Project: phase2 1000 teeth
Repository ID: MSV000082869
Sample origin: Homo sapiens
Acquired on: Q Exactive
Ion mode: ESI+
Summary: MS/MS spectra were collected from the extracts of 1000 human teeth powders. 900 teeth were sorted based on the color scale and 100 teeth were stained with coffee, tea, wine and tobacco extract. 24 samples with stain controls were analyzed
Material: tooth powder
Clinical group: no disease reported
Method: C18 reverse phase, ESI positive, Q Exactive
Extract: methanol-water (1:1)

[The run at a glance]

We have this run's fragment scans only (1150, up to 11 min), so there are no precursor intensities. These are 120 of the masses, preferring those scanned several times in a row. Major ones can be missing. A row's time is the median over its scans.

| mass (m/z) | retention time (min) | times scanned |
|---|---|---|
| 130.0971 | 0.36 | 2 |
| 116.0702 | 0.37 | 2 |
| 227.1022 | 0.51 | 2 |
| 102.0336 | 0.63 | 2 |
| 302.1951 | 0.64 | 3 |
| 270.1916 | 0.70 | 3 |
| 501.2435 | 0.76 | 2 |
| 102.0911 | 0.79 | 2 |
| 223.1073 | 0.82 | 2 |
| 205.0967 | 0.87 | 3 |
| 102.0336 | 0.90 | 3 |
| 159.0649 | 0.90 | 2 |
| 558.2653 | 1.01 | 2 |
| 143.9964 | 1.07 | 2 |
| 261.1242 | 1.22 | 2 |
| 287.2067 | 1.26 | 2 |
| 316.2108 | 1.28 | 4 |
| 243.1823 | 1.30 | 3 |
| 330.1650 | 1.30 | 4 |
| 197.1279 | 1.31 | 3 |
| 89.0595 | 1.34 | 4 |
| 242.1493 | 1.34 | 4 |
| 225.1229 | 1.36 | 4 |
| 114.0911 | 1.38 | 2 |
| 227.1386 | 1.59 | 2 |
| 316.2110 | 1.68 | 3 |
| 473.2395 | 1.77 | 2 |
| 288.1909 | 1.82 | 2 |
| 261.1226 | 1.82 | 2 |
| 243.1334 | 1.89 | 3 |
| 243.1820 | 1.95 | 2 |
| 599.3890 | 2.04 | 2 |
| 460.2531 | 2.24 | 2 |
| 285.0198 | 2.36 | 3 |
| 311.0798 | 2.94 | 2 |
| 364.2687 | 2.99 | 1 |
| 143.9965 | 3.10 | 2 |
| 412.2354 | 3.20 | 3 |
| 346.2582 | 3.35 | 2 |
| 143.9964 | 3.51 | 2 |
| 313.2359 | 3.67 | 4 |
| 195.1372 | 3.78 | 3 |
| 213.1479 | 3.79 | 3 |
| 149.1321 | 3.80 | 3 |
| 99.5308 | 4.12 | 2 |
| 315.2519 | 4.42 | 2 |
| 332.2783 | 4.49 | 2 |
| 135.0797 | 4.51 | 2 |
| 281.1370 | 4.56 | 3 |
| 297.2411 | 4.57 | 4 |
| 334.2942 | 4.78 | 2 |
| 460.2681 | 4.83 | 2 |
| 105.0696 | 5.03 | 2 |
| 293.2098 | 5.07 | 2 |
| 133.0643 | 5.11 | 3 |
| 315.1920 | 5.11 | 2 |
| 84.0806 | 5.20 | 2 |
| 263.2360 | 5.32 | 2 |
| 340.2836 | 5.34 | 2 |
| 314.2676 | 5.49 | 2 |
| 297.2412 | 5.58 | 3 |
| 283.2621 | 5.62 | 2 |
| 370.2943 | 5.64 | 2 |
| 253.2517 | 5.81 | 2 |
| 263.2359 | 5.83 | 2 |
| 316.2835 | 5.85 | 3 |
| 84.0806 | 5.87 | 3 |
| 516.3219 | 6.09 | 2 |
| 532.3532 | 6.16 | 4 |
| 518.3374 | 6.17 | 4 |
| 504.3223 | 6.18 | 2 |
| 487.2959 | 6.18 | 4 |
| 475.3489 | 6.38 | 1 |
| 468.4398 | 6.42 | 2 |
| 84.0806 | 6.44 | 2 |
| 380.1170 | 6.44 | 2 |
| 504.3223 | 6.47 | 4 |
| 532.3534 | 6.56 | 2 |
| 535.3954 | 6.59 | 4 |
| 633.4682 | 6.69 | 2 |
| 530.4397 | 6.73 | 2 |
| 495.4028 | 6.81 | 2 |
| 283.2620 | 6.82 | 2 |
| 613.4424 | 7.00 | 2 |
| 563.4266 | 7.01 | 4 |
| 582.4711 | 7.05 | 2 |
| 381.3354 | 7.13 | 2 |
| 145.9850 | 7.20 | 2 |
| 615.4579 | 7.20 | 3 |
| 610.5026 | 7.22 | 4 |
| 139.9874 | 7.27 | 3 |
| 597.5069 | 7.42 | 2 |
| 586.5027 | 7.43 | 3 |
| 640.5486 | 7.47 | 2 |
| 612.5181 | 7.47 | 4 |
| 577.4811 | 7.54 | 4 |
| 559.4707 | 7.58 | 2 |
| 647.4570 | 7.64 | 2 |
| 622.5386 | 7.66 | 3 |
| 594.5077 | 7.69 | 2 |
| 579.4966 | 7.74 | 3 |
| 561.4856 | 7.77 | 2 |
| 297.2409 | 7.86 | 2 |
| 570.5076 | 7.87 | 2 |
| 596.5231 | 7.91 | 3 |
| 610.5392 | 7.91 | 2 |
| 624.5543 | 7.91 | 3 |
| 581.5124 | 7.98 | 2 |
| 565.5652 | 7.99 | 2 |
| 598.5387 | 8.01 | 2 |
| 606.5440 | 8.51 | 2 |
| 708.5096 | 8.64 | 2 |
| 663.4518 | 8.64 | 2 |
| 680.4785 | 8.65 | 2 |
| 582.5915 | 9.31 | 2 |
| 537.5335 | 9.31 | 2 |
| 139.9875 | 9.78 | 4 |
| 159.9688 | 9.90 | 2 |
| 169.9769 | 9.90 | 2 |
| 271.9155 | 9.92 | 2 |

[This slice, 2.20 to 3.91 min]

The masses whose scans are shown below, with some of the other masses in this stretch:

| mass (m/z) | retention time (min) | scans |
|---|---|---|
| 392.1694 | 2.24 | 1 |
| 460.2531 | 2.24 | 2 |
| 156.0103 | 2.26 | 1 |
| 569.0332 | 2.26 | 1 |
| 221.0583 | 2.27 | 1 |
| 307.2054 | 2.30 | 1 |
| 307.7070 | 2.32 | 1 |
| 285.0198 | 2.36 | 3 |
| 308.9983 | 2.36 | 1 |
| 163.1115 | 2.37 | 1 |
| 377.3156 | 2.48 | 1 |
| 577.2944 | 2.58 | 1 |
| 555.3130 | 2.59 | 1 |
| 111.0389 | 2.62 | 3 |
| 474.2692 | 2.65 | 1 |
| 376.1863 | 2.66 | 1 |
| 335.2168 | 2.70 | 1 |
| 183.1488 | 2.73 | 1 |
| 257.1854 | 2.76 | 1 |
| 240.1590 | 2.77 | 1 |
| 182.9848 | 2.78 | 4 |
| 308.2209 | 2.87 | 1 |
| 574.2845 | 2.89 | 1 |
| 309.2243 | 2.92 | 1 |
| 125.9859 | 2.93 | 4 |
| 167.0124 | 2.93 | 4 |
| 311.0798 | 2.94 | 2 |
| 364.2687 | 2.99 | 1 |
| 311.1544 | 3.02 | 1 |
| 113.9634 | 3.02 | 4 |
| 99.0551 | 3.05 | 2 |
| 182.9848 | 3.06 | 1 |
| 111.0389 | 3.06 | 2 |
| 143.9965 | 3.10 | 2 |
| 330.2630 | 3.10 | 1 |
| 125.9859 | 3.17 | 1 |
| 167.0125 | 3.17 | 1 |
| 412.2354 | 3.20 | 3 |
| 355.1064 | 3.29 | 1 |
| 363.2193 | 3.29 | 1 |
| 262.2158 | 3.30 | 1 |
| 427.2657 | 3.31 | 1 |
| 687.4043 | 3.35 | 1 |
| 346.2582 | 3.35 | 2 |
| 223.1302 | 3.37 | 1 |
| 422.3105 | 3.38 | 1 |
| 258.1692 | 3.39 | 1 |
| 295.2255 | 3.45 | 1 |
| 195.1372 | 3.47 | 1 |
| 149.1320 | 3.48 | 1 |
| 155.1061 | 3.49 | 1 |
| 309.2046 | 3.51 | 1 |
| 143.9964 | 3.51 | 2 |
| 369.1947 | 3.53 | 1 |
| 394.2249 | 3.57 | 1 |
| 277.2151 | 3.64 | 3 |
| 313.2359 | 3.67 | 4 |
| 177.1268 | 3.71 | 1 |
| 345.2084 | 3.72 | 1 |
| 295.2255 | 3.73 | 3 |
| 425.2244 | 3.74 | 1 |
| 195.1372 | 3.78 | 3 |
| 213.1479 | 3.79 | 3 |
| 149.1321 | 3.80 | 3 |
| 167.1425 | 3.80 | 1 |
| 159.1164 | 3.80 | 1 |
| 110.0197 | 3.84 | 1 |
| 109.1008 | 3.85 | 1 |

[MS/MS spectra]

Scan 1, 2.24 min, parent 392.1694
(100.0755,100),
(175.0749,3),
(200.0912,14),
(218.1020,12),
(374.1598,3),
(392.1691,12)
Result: Ion formula probably C20H26NO7+. Confidence 0.85.
Peak assignments: 392.1691 precursor; 218.1020 C9H16NO5+ (loss of C11H10O2); 200.0912 C9H14NO4+ (loss of C11H12O3); 100.0755 C5H10NO+

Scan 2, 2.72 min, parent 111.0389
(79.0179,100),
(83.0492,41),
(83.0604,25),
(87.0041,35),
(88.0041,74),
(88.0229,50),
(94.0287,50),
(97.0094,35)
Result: No confident match or formula.

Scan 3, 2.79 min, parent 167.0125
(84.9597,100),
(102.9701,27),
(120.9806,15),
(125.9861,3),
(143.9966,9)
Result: Likely inorganic or metal-containing ion. Confidence 0.80.

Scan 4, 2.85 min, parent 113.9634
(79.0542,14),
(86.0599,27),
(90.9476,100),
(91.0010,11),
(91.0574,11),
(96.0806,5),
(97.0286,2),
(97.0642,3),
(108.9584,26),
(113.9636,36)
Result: No confident match or formula.

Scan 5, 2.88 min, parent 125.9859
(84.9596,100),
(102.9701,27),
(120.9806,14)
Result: Reads as calcium adduct ion (CaC3H4NO2+). Confidence 0.65.

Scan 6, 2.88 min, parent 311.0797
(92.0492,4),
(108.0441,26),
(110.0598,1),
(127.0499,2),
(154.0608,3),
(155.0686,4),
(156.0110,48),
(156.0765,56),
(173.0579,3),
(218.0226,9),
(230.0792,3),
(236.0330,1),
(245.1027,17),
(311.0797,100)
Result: [M+H]+, C12H14N4O4S, COc1cc(NS(=O)(=O)c2ccc(N)cc2)nc(OC)n1, Sulfadimethoxine [level 2].
Peak assignments: 311.0797 precursor; 245.1027 C12H13N4O2+ (loss of H2O2S); 218.0226 C6H8N3O4S+ (*S(=O)(=O)Nc1cc(OC)nc(OC)n1); 156.0765 C6H10N3O2+ (*Nc1cc(OC)nc(OC)n1); 156.0110 C6H6NO2S+ (*S(=O)(=O)c1ccc(N)cc1); 154.0608 C6H8N3O2+ (*Nc1cc(OC)nc(OC)n1); 127.0499 C5H7N2O2+ (loss of C7H8N2O2S); 110.0598 C6H8NO+; 108.0441 C6H6NO+; 92.0492 C6H6N+ (*c1ccc(N)cc1)

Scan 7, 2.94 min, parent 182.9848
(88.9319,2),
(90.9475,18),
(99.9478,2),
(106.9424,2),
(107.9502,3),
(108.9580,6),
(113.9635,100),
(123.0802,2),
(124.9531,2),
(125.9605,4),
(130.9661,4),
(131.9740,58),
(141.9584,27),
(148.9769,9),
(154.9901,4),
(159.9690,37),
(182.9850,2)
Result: Likely inorganic or metal-containing ion. Confidence 0.80.

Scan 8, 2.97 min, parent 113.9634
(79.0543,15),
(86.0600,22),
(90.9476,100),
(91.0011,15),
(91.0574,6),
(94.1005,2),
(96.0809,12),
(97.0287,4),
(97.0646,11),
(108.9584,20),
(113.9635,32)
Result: No confident match or formula.

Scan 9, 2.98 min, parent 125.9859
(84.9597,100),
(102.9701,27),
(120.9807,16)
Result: Reads as calcium adduct ion (CaC3H4NO2+). Confidence 0.65.

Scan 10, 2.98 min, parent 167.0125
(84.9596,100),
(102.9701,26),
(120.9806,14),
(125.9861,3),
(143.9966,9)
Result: Likely inorganic or metal-containing ion. Confidence 0.80.

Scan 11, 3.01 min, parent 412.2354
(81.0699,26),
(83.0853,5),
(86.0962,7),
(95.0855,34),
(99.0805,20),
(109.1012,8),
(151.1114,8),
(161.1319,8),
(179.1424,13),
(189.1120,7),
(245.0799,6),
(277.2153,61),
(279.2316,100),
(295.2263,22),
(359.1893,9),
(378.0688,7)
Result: Ion formula probably C18H38NO7S+. A better scan would help confirm this.

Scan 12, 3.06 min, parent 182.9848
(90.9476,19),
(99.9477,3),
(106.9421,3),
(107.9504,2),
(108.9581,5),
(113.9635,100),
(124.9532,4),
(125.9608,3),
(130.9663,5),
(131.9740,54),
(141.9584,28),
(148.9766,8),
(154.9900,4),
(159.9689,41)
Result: Reads as iron adduct ion (FeC5H7N2O2+). Confidence 0.91.

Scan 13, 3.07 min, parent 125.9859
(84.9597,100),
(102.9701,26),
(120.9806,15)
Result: Reads as calcium adduct ion (CaC3H4NO2+). Confidence 0.65.

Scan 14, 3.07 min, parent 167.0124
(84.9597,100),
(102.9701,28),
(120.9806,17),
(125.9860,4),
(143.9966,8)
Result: Likely inorganic or metal-containing ion. Confidence 0.80.

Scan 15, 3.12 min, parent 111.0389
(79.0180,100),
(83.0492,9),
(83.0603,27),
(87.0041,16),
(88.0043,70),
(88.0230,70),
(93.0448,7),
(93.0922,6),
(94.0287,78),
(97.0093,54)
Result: Unknown.

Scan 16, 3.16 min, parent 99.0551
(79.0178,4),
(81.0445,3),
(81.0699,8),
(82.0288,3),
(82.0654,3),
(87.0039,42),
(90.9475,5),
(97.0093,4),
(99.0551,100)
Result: Ion formula probably C4H7N2O+.

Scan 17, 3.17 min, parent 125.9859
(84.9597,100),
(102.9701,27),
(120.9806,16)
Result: Reads as calcium adduct ion (CaC3H4NO2+). Confidence 0.65.

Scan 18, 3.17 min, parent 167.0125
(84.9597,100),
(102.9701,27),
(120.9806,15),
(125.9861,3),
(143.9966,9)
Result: Likely inorganic or metal-containing ion. Confidence 0.80.

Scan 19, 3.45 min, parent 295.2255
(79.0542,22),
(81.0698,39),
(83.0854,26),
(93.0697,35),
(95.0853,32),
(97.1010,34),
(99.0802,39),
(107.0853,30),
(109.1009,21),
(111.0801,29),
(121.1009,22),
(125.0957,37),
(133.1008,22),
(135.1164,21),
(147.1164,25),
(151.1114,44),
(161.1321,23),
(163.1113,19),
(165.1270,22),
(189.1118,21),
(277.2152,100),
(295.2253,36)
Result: Ion formula C18H31O3+; adduct and structure open. Confidence 1.00.
Peak assignments: 295.2253 precursor; 277.2152 C18H29O2+ (loss of H2O); 165.1270 C11H17O+ (loss of C7H14O2); 163.1113 C11H15O+ (loss of C7H16O2); 161.1321 C12H17+ (loss of C6H14O3); 151.1114 C10H15O+ (loss of C8H16O2); 147.1164 C11H15+ (loss of C7H16O3); 135.1164 C10H15+ (loss of C8H16O3); 133.1008 C10H13+ (loss of C8H18O3); 125.0957 C8H13O+ (loss of C10H18O2); 121.1009 C9H13+ (loss of C9H18O3); 111.0801 C7H11O+ (loss of C11H20O2); 109.1009 C8H13+ (loss of C10H18O3); 107.0853 C8H11+ (loss of C10H20O3); 99.0802 C6H11O+ (loss of C12H20O2); 97.1010 C7H13+ (loss of C11H18O3); 95.0853 C7H11+; 93.0697 C7H9+; 83.0854 C6H11+; 81.0698 C6H9+; 79.0542 C6H7+

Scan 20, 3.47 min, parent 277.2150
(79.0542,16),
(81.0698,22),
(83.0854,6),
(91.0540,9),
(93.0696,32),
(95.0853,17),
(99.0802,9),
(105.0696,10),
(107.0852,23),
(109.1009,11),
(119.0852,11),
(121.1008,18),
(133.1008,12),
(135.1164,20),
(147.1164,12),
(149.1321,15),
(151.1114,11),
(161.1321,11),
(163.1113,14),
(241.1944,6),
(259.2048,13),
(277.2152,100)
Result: Ion formula C18H29O2+; adduct and structure open. Confidence 1.00.
Peak assignments: 277.2152 precursor; 259.2048 C18H27O+ (loss of H2O); 241.1944 C18H25+ (loss of 2 H2O); 163.1113 C11H15O+ (loss of C7H14O); 161.1321 C12H17+ (loss of C6H12O2); 151.1114 C10H15O+ (loss of C8H14O); 149.1321 C11H17+ (loss of C7H12O2); 147.1164 C11H15+ (loss of C7H14O2); 135.1164 C10H15+ (loss of C8H14O2); 133.1008 C10H13+ (loss of C8H16O2); 121.1008 C9H13+ (loss of C9H16O2); 119.0852 C9H11+ (loss of C9H18O2); 109.1009 C8H13+ (loss of C10H16O2); 107.0852 C8H11+ (loss of C10H18O2); 105.0696 C8H9+ (loss of C10H20O2); 99.0802 C6H11O+ (loss of C12H18O); 95.0853 C7H11+ (loss of C11H18O2); 93.0696 C7H9+ (loss of C11H20O2); 91.0540 C7H7+ (loss of C11H22O2); 83.0854 C6H11+ (loss of C12H18O2); 81.0698 C6H9+ (loss of C12H20O2); 79.0542 C6H7+ (loss of C12H22O2)

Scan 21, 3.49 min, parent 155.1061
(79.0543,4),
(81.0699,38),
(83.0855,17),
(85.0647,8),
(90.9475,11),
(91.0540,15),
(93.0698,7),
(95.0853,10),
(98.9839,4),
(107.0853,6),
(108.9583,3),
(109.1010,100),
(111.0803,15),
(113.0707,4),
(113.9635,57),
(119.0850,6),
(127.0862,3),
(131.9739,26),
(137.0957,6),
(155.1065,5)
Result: Likely formula C9H14O2 ([M+H]+, ion C9H15O2+). Confidence 0.91.
Peak assignments: 155.1065 precursor; 137.0957 C9H13O+ (loss of H2O); 119.0850 C9H11+ (loss of 2 H2O); 111.0803 C7H11O+ (loss of C2H4O); 109.1010 C8H13+ (loss of CH2O2); 107.0853 C8H11+ (loss of CH4O2); 95.0853 C7H11+ (loss of C2H4O2); 93.0698 C7H9+ (loss of C2H6O2); 91.0540 C7H7+; 85.0647 C5H9O+ (loss of C4H6O); 83.0855 C6H11+ (loss of C3H4O2); 81.0699 C6H9+ (loss of C3H6O2)
Possible structures for C9H14O2 [M+H]+ (probability): 3-ethyl-2-ethylidenepentanedial, CC=C(C=O)C(CC)CC=O 5%; 5,5-dimethyl-3-methylideneoxepan-2-one, C=C1CC(C)(C)CCOC1=O 3%; 3-methylidene-4-propan-2-yloxan-2-one, C=C1C(=O)OCCC1C(C)C 3%; none of these 89%

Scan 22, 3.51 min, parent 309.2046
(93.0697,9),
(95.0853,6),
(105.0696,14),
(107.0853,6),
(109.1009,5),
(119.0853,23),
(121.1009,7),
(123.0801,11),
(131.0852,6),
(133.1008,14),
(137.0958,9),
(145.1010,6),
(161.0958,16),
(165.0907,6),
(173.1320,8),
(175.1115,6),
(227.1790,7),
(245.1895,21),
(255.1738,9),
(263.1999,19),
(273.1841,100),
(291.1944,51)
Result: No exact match. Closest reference: FA 18:2;O3 ([M+H-H2O]+ 311.2217), shifted by -2.0157 (-H2). Ion formula C18H29O4+. The scaffold is a hypothesis.
Peak assignments: 291.1944 C18H27O3+ (loss of H2O); 273.1841 C18H25O2+ (loss of 2 H2O); 255.1738 C18H23O+ (loss of 3 H2O); 227.1790 C17H23+; 175.1115 C12H15O+ (loss of C6H14O3); 173.1320 C13H17+ (loss of C5H12O4); 161.0958 C11H13O+ (loss of C7H16O3); 145.1010 C11H13+ (loss of C7H16O4); 137.0958 C9H13O+ (loss of C9H16O3); 133.1008 C10H13+ (loss of C8H16O4); 131.0852 C10H11+ (loss of C8H18O4); 123.0801 C8H11O+ (loss of C10H18O3); 121.1009 C9H13+ (loss of C9H16O4); 119.0853 C9H11+ (loss of C9H18O4); 109.1009 C8H13+; 107.0853 C8H11+; 105.0696 C8H9+; 95.0853 C7H11+; 93.0697 C7H9+

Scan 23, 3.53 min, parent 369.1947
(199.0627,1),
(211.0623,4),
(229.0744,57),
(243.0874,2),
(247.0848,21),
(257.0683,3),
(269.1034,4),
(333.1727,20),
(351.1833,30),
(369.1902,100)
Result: Likely metal adduct ion. Confidence 0.60.

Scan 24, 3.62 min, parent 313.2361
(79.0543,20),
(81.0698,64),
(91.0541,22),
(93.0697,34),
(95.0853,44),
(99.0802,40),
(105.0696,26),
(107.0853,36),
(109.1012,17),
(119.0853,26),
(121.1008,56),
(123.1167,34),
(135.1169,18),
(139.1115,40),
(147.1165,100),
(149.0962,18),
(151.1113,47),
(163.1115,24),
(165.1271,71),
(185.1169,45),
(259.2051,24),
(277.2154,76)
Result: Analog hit: FA 18:2;O3 | [M+H-H2O]+ | delta +2.0157 | +H2. Ion formula C18H33O4+. The scaffold is a hypothesis.
Peak assignments: 277.2154 C18H29O2+ (loss of 2 H2O); 259.2051 C18H27O+ (loss of 3 H2O); 165.1271 C11H17O+ (loss of C7H16O3); 163.1115 C11H15O+; 151.1113 C10H15O+ (loss of C8H18O3); 149.0962 C10H13O+; 147.1165 C11H15+; 139.1115 C9H15O+ (loss of C9H18O3); 135.1169 C10H15+ (loss of C8H18O4); 123.1167 C9H15+ (loss of C9H18O4); 121.1008 C9H13+ (loss of C9H20O4); 119.0853 C9H11+; 109.1012 C8H13+; 107.0853 C8H11+; 105.0696 C8H9+; 99.0802 C6H11O+; 95.0853 C7H11+; 93.0697 C7H9+; 91.0541 C7H7+; 81.0698 C6H9+; 79.0543 C6H7+

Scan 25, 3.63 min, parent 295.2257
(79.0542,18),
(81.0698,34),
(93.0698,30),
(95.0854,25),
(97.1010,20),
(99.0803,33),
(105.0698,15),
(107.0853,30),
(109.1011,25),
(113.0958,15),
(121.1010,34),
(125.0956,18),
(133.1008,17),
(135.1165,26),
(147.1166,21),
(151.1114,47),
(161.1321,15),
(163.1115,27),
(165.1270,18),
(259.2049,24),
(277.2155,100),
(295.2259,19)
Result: Ion formula C18H31O3+; adduct and structure open. Confidence 1.00.
Peak assignments: 295.2259 precursor; 277.2155 C18H29O2+ (loss of H2O); 259.2049 C18H27O+ (loss of 2 H2O); 165.1270 C11H17O+ (loss of C7H14O2); 163.1115 C11H15O+ (loss of C7H16O2); 161.1321 C12H17+ (loss of C6H14O3); 151.1114 C10H15O+ (loss of C8H16O2); 147.1166 C11H15+ (loss of C7H16O3); 135.1165 C10H15+ (loss of C8H16O3); 133.1008 C10H13+ (loss of C8H18O3); 125.0956 C8H13O+ (loss of C10H18O2); 121.1010 C9H13+ (loss of C9H18O3); 113.0958 C7H13O+ (loss of C11H18O2); 109.1011 C8H13+ (loss of C10H18O3); 107.0853 C8H11+ (loss of C10H20O3); 105.0698 C8H9+ (loss of C10H22O3); 99.0803 C6H11O+ (loss of C12H20O2); 97.1010 C7H13+ (loss of C11H18O3); 95.0854 C7H11+; 93.0698 C7H9+; 81.0698 C6H9+; 79.0542 C6H7+

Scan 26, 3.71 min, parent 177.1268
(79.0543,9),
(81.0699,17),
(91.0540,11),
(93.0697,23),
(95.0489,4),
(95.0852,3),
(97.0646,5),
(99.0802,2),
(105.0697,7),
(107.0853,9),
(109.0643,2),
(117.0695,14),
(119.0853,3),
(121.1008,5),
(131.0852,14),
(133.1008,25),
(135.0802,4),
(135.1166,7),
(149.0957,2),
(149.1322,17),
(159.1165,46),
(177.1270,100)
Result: Ion formula C12H17O+; adduct and structure open. Confidence 1.00.
Peak assignments: 177.1270 precursor; 159.1165 C12H15+ (loss of H2O); 149.1322 C11H17+ (loss of CO); 149.0957 C10H13O+ (loss of C2H4); 135.1166 C10H15+ (loss of C2H2O); 135.0802 C9H11O+ (loss of C3H6); 133.1008 C10H13+ (loss of C2H4O); 131.0852 C10H11+ (loss of C2H6O); 121.1008 C9H13+ (loss of C3H4O); 119.0853 C9H11+ (loss of C3H6O); 117.0695 C9H9+ (loss of C3H8O); 109.0643 C7H9O+ (loss of C5H8); 107.0853 C8H11+ (loss of C4H6O); 105.0697 C8H9+ (loss of C4H8O); 97.0646 C6H9O+ (loss of C6H8); 95.0852 C7H11+ (loss of C5H6O); 95.0489 C6H7O+ (loss of C6H10); 93.0697 C7H9+ (loss of C5H8O); 91.0540 C7H7+ (loss of C5H10O); 81.0699 C6H9+ (loss of C6H8O); 79.0543 C6H7+ (loss of C6H10O)

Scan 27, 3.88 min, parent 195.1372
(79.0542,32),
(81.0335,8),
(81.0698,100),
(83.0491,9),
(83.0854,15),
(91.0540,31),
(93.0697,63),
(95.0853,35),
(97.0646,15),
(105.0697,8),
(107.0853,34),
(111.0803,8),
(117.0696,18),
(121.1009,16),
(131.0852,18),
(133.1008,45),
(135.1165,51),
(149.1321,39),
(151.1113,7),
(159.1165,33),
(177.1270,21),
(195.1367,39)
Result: Ion formula C12H19O2+; adduct and structure open. Confidence 1.00.
Peak assignments: 195.1367 precursor; 177.1270 C12H17O+ (loss of H2O); 159.1165 C12H15+ (loss of 2 H2O); 151.1113 C10H15O+ (loss of C2H4O); 149.1321 C11H17+ (loss of CH2O2); 135.1165 C10H15+ (loss of C2H4O2); 133.1008 C10H13+ (loss of C2H6O2); 131.0852 C10H11+; 121.1009 C9H13+ (loss of C3H6O2); 117.0696 C9H9+; 111.0803 C7H11O+ (loss of C5H8O); 107.0853 C8H11+ (loss of C4H8O2); 105.0697 C8H9+ (loss of C4H10O2); 97.0646 C6H9O+ (loss of C6H10O); 95.0853 C7H11+ (loss of C5H8O2); 93.0697 C7H9+ (loss of C5H10O2); 91.0540 C7H7+ (loss of C5H12O2); 83.0854 C6H11+ (loss of C6H8O2); 83.0491 C5H7O+ (loss of C7H12O); 81.0698 C6H9+ (loss of C6H10O2); 81.0335 C5H5O+ (loss of C7H14O); 79.0542 C6H7+ (loss of C6H12O2)

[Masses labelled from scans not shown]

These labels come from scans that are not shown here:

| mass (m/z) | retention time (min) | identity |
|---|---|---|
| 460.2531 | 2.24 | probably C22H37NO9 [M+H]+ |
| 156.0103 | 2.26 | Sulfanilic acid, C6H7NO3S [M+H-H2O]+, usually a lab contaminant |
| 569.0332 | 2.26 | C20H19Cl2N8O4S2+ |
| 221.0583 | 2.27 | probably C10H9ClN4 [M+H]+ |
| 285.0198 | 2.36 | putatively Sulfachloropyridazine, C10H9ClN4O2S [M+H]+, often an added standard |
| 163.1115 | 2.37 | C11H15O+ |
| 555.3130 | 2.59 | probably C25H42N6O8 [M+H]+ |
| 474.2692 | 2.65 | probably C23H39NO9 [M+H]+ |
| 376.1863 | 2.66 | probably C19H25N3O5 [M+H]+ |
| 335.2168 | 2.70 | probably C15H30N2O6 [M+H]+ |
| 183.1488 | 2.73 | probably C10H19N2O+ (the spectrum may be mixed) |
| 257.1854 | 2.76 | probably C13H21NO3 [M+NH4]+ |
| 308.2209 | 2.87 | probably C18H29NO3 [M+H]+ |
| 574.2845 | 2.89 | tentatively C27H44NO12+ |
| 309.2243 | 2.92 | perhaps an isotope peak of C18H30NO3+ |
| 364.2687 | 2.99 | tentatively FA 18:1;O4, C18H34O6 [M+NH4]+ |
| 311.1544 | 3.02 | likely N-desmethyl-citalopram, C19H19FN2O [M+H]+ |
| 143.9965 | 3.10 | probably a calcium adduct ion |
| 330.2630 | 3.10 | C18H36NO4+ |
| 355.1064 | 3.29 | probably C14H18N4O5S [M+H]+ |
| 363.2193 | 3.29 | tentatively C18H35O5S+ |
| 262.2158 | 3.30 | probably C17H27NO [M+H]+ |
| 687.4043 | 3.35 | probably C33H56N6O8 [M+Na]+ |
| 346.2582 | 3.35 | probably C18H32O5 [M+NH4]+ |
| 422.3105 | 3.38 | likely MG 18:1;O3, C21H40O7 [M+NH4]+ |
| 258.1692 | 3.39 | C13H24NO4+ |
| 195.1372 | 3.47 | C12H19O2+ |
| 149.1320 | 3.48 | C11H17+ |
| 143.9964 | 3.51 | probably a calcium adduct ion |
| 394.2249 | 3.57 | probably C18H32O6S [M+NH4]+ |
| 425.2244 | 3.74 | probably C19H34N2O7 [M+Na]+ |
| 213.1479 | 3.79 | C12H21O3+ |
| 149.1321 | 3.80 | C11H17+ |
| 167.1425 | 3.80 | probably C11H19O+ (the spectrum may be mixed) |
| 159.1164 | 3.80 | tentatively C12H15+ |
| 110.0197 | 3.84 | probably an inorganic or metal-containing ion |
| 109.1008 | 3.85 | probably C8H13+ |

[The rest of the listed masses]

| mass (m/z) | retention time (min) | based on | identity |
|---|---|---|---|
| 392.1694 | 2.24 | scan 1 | tentatively C20H26NO7+ |
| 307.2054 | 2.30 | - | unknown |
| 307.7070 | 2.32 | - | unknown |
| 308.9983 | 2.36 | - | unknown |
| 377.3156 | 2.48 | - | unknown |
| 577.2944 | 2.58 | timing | probably [M+Na]+ of the molecule that gives 555.3130 (C25H42N6O8) |
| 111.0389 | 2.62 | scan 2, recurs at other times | unknown (perhaps background, or a peak's tail) |
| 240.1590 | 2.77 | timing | probably [M+H]+ of the molecule that gives 257.1854 (C13H21NO3) |
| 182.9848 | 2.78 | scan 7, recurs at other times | probably an inorganic or metal-containing ion (perhaps background, or a peak's tail) |
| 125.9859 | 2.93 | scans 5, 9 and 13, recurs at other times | probably a calcium adduct ion (perhaps background, or a peak's tail) |
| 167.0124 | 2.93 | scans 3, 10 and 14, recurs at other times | probably an inorganic or metal-containing ion (perhaps background, or a peak's tail) |
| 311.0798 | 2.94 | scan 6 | putatively Sulfadimethoxine, C12H14N4O4S [M+H]+, often an added standard |
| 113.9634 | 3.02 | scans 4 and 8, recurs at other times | unknown (perhaps background, or a peak's tail) |
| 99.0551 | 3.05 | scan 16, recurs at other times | tentatively C4H7N2O+ (perhaps background, or a peak's tail) |
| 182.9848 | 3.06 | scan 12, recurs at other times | probably an iron adduct ion (perhaps background, or a peak's tail) |
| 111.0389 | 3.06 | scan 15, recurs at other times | unknown (perhaps background, or a peak's tail) |
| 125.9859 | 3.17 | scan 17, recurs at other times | probably a calcium adduct ion (perhaps background, or a peak's tail) |
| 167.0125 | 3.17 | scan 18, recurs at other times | probably an inorganic or metal-containing ion (perhaps background, or a peak's tail) |
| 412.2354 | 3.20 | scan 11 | tentatively C18H38NO7S+ |
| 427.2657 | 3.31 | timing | probably [M+Na]+ of the molecule that gives 422.3105 (likely MG 18:1;O3) |
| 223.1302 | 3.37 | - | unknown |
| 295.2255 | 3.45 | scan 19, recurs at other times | C18H31O3+ (perhaps background, or a peak's tail) |
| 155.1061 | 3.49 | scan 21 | probably C9H14O2 [M+H]+ |
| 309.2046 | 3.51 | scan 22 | C18H29O4+ |
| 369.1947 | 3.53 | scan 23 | probably a metal adduct ion |
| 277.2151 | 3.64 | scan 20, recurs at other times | C18H29O2+ (perhaps background, or a peak's tail) |
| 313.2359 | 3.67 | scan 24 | C18H33O4+ |
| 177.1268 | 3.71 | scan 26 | C12H17O+ |
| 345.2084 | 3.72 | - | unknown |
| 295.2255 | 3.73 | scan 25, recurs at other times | C18H31O3+ (perhaps background, or a peak's tail) |
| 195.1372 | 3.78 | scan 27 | C12H19O2+ |

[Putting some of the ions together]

- At 2.59 min, 2 masses probably come from one molecule, C25H42N6O8: 555.3130 [M+H]+ and 577.2944 [M+Na]+.
- At 2.76 min, 2 masses probably come from one molecule, C13H21NO3: 257.1854 [M+NH4]+ and 240.1590 [M+H]+.
- At 3.38 min, 2 masses probably come from one molecule, likely MG 18:1;O3 (C21H40O7): 422.3105 [M+NH4]+ and 427.2657 [M+Na]+.